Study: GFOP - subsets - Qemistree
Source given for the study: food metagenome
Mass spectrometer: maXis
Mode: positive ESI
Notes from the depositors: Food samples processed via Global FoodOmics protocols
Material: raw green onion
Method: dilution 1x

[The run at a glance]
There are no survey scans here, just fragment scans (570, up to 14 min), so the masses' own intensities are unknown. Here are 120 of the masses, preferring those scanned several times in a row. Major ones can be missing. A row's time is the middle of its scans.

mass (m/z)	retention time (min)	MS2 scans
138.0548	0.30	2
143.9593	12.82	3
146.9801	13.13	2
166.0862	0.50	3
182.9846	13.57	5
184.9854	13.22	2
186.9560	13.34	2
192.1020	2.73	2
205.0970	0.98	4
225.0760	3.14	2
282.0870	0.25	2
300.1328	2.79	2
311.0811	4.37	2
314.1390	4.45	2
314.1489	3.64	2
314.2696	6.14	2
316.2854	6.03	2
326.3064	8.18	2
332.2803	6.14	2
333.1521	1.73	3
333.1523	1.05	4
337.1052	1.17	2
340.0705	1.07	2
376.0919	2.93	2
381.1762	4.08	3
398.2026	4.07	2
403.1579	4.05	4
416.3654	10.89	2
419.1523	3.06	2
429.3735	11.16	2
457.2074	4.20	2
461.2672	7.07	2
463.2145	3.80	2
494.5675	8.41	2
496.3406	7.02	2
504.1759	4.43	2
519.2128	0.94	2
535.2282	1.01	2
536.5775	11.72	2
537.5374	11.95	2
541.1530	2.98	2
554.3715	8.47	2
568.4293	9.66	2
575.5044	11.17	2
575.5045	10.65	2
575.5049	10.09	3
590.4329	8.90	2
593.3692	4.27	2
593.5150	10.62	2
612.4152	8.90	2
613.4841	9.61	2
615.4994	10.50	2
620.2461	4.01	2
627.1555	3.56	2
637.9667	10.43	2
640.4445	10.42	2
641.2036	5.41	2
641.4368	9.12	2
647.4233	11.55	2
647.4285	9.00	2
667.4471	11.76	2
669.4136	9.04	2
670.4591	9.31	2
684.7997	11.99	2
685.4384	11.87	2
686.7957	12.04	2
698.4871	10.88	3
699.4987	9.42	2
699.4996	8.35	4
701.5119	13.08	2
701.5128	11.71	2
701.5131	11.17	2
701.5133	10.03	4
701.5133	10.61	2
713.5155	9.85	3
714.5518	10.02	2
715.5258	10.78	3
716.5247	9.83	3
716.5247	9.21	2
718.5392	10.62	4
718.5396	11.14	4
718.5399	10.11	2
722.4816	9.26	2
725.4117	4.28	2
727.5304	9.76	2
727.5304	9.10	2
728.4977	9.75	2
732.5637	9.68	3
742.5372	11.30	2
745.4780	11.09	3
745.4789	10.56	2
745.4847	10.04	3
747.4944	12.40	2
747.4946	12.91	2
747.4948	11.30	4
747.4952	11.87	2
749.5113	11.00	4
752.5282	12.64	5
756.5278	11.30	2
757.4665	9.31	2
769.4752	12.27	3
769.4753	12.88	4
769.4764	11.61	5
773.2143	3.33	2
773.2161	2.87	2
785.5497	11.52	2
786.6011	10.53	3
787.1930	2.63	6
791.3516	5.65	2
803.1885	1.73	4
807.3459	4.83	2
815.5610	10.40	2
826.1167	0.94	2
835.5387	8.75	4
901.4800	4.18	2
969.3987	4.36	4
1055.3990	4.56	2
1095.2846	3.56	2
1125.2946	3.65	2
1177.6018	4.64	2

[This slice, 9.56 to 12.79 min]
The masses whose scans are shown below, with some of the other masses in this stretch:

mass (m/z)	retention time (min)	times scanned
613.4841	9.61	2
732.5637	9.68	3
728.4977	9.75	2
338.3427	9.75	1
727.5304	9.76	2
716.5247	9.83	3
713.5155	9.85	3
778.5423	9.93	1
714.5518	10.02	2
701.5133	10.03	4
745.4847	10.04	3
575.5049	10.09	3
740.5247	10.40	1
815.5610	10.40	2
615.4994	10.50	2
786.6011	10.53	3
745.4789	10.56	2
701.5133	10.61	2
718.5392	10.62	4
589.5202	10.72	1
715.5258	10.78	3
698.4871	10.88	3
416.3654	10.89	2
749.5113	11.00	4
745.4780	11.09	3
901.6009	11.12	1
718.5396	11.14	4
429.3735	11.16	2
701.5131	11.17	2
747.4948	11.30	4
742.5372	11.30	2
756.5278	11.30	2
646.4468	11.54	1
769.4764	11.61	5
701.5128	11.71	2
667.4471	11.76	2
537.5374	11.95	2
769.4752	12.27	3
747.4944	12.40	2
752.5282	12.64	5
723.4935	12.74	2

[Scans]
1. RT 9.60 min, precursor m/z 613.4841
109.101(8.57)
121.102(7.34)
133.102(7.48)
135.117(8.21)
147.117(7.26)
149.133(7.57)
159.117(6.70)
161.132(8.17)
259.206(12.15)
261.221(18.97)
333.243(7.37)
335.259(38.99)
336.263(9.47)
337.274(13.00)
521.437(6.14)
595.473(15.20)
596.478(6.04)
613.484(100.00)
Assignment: Composition C39H65O5+; not identified further.
Peak formulas, by exact mass: 613.484: precursor; 595.473: C39H63O4+; 521.437: C36H57O2+; 337.274: C21H37O3+; 335.259: C21H35O3+; 333.243: C21H33O3+; 261.221: C18H29O+; 259.206: C18H27O+; 161.132: C12H17+; 159.117: C12H15+; 149.133: C11H17+; 147.117: C11H15+; 135.117: C10H15+; 133.102: C10H13+; 121.102: C9H13+; 109.101: C8H13+

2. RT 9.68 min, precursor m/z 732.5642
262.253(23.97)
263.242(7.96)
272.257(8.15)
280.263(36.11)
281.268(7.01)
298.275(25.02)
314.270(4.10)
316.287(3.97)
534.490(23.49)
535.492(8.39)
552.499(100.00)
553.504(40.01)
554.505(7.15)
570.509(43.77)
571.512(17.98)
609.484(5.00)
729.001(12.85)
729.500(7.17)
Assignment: Ion C40H78NO10+, likely [M+H]+ of C40H77NO10; structure open.
Peak formulas, by exact mass: 570.509: C34H68NO5+; 552.499: C34H66NO4+; 534.490: C34H64NO3+; 314.270: C18H36NO3+; 298.275: C18H36NO2+; 280.263: C18H34NO+; 272.257: C16H34NO2+; 262.253: C18H32N+

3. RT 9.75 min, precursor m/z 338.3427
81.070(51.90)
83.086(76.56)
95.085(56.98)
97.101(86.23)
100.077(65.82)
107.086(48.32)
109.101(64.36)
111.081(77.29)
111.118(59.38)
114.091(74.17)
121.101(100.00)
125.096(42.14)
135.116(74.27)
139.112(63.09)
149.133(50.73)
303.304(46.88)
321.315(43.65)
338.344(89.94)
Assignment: FA 22:1 amide, C22H43NO, [M+H]+ (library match).
Peak formulas, by exact mass: 338.344: precursor; 321.315: C22H41O+; 303.304: C22H39+; 149.133: C11H17+; 139.112: C9H15O+; 125.096: C8H13O+; 121.101: C9H13+; 114.091: C6H12NO+; 111.118: C8H15+; 111.081: C7H11O+; 109.101: C8H13+; 107.086: C8H11+; 100.077: C5H10NO+; 97.101: C7H13+; 95.085: C7H11+; 83.086: C6H11+; 81.070: C6H9+

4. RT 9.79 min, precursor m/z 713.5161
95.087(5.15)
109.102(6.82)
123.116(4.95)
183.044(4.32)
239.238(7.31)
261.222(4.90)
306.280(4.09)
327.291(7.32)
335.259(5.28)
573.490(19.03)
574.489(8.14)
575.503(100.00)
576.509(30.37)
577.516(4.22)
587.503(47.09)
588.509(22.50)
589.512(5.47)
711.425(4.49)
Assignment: [M+H]+ of C40H73O8P; a weak lead is CCC=CCC=CCC=CCCCCCCCC(=O)OC(COC(=O)CCCCCCCCCCCCCCCC)COP(=O)(O)OCC or something close to it.
Peak formulas, by exact mass: 587.503: C38H67O4+; 577.516: C37H69O4+; 575.503: C37H67O4+; 573.490: C37H65O4+; 335.259: C21H35O3+; 327.291: C20H39O3+; 261.222: C18H29O+; 239.238: C16H31O+; 183.044: C12H7O2+; 123.116: C9H15+; 109.102: C8H13+

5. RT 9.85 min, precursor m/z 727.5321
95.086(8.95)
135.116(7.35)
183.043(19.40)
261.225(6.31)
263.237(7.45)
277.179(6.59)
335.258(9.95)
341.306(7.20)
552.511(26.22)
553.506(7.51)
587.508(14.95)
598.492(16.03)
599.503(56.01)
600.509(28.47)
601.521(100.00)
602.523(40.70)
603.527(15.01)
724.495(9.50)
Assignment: Ion C41H76O8P+, likely [M+H]+ of C41H75O8P; structure open.
Peak formulas, by exact mass: 601.521: C39H69O4+; 600.509: C39H68O4+•; 599.503: C39H67O4+; 598.492: C39H66O4+•; 341.306: C21H41O3+; 335.258: C21H35O3+; 277.179: C17H25O3+; 263.237: C18H31O+; 183.043: C5H12O5P+; 135.116: C10H15+; 95.086: C7H11+

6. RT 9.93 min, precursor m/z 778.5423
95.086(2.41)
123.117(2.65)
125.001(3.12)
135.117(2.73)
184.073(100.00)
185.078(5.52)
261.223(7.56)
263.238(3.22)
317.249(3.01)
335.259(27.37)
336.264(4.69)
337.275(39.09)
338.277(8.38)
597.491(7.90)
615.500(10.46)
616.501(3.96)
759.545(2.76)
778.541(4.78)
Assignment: [M+H]+ of PC 36:6, C44H76NO8P (rule-based lipid annotation).
Peak formulas, by exact mass: 778.541: precursor; 615.500: C39H67O5+; 337.275: C21H37O3+; 335.259: C21H35O3+; 261.223: C18H29O+; 184.073: C5H15NO4P+

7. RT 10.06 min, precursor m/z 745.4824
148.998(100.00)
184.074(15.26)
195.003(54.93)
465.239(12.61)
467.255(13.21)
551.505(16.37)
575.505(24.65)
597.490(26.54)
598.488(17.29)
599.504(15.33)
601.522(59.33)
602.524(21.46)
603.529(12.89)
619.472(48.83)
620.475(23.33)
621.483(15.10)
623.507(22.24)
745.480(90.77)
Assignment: Ion C41H71NaO8P+, likely [M+Na]+ of C41H71O8P; structure open. A better scan would help confirm this.
Peak formulas, by exact mass: 745.480: precursor; 621.483: C39H66NaO4+; 601.522: C39H69O4+; 195.003: C3H9NaO6P+; 148.998: C2H7NaO4P+

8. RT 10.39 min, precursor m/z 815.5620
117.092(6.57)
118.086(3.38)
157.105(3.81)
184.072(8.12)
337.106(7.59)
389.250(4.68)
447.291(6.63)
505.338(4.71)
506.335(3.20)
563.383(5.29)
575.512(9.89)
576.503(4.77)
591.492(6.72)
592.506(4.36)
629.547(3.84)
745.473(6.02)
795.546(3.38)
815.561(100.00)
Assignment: Low-mass fragments fit 118.086 C5H12NO2+, 117.092 C6H13O2+.

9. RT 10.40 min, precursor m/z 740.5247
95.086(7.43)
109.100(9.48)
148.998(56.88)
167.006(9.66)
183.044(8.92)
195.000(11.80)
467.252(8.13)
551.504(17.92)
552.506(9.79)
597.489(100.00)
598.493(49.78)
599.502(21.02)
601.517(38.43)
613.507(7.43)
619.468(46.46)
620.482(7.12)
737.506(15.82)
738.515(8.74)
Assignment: Tentative composition C41H75NO8P+.
Peak formulas, by exact mass: 620.482: C37H67NO4P+; 619.468: C34H68O7P+; 601.517: C39H69O4+; 599.502: C39H67O4+; 551.504: C35H67O4+; 183.044: C12H7O2+; 95.086: C7H11+
Structure candidates for C41H71O8P [M+NH4]+, most likely first: CCC=CCC=CCC=CCCCCCCCC(=O)OC(COC(=O)CCCCCCCC=CCC=CCCCCC)COP(=O)(O)OCC, p=22%; not listed, p=78%

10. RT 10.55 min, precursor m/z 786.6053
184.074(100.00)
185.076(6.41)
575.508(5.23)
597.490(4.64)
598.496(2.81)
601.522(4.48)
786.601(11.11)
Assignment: Lipid: PC 36:2 (C44H84NO8P, [M+H]+).
Peak formulas, by exact mass: 786.601: precursor; 601.522: C39H69O4+; 575.508: C37H67O4+; 184.074: C5H15NO4P+

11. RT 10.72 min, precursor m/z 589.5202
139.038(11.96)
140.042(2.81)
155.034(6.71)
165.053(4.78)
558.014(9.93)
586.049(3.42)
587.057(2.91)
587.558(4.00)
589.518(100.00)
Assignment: Tentative composition C38H69O4+.

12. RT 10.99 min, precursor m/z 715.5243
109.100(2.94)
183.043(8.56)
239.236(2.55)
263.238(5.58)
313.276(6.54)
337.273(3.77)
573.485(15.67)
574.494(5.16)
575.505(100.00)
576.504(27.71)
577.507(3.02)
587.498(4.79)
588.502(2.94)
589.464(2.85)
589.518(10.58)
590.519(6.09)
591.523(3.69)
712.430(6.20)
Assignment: Ion C40H76O8P+, likely [M+H]+ of C40H75O8P; structure open. Class: Glycerophospholipids.
Peak formulas, by exact mass: 589.518: C38H69O4+; 575.505: C37H67O4+; 573.485: C37H65O4+; 313.276: C19H37O3+; 263.238: C18H31O+; 183.043: C12H7O2+

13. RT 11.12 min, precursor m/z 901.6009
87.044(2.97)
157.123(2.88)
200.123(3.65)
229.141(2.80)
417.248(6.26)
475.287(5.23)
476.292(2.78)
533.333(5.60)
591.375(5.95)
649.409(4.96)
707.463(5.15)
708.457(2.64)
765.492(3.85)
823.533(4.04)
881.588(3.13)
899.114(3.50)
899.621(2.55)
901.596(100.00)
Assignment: Low-mass fragments fit 157.123 C9H17O2+, 87.044 C4H7O2+.

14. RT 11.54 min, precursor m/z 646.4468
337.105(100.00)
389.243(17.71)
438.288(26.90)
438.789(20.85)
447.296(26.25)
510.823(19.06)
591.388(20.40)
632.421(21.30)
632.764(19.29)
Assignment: Candidate ion formulas, none certain: C34H65NO8P+, score 0.15.

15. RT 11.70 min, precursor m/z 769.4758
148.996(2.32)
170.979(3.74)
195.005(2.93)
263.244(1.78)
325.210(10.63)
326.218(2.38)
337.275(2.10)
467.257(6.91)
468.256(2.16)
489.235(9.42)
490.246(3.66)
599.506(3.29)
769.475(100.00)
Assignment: Tentative composition C43H71NaO8P+. Another ion of the same compound would help confirm this.
Peak formulas, by exact mass: 769.475: precursor; 599.506: C39H67O4+; 489.235: C25H39NaO6P+; 337.275: C21H37O3+

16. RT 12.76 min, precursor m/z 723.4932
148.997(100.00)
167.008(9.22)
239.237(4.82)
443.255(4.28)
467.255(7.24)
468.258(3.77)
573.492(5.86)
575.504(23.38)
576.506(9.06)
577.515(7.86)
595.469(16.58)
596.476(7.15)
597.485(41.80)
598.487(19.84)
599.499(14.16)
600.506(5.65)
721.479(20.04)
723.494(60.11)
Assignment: [M+Na]+ of C39H73O8P; a weak lead is CCCCCC=CCC=CCCCCCCCC(=O)OCC(COP(=O)(O)OCC)OC(=O)CCCCCCCCCCCCCCC or something close to it.
Peak formulas, by exact mass: 723.494: precursor; 599.499: C37H68NaO4+; 573.492: C37H65O4+; 467.255: C23H41NaO6P+; 239.237: C16H31O+; 167.008: C2H9NaO5P+; 148.997: C2H7NaO4P+

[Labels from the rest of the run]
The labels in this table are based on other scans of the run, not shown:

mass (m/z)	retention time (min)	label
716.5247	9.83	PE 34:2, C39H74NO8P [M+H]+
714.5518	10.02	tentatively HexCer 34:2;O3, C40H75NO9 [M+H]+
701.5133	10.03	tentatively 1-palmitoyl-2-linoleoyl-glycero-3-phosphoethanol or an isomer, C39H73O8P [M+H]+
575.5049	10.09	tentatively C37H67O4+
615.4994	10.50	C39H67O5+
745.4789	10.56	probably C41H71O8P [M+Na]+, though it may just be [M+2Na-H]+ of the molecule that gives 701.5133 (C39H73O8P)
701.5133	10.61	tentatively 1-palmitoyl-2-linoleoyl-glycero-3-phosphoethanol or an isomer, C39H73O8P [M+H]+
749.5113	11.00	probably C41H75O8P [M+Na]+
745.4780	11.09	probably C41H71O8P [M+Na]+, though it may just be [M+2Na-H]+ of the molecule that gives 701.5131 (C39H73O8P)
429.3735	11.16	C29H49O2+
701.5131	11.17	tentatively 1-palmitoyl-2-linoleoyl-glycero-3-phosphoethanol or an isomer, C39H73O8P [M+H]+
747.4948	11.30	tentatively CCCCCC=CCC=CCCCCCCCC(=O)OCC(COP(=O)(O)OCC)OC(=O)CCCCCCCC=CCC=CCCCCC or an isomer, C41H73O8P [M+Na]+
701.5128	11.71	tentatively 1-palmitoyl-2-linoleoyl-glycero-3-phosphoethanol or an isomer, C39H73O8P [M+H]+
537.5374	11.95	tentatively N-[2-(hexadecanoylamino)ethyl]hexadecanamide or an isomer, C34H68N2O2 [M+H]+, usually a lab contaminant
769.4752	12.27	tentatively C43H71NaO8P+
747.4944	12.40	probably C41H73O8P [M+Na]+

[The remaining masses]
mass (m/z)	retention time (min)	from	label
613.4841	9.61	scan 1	C39H65O5+
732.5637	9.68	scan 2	probably C40H77NO10 [M+H]+
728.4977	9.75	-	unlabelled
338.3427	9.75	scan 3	putatively FA 22:1 amide, C22H43NO [M+H]+, usually a lab contaminant
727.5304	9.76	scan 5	probably C41H75O8P [M+H]+
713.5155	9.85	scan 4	tentatively CCC=CCC=CCC=CCCCCCCCC(=O)OC(COC(=O)CCCCCCCCCCCCCCCC)COP(=O)(O)OCC or an isomer, C40H73O8P [M+H]+
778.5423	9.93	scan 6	PC 36:6, C44H76NO8P [M+H]+
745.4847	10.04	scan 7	probably C41H71O8P [M+Na]+
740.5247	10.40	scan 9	tentatively C41H75NO8P+
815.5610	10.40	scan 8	unlabelled
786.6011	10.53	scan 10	PC 36:2, C44H84NO8P [M+H]+
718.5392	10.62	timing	probably [M+NH4]+ of the molecule that gives 701.5133 (C39H73O8P)
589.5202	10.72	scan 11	tentatively C38H69O4+
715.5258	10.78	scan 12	probably C40H75O8P [M+H]+
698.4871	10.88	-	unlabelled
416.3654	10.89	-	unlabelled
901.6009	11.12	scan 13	unlabelled
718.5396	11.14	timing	probably [M+NH4]+ of the molecule that gives 701.5131 (C39H73O8P)
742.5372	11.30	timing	probably [M+NH4]+ of the molecule that gives 747.4948 (C41H73O8P)
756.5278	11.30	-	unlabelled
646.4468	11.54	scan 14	unlabelled
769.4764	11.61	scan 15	tentatively C43H71NaO8P+
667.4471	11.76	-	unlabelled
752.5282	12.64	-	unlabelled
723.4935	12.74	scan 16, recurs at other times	tentatively CCCCCC=CCC=CCCCCCCCC(=O)OCC(COP(=O)(O)OCC)OC(=O)CCCCCCCCCCCCCCC or an isomer, C39H73O8P [M+Na]+ (perhaps background, or a peak's tail)

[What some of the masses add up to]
- At 10.61 min, 2 masses probably come from one molecule, tentatively 1-palmitoyl-2-linoleoyl-glycero-3-phosphoethanol or an isomer (C39H73O8P): 701.5133 [M+H]+ and 718.5392 [M+NH4]+.
- At 11.17 min, 2 masses probably come from one molecule, tentatively 1-palmitoyl-2-linoleoyl-glycero-3-phosphoethanol or an isomer (C39H73O8P): 701.5131 [M+H]+ and 718.5396 [M+NH4]+.
- At 11.30 min, 2 masses probably come from one molecule, tentatively CCCCCC=CCC=CCCCCCCCC(=O)OCC(COP(=O)(O)OCC)OC(=O)CCCCCCCC=CCC=CCCCCC or an isomer (C41H73O8P): 747.4948 [M+Na]+ and 742.5372 [M+NH4]+.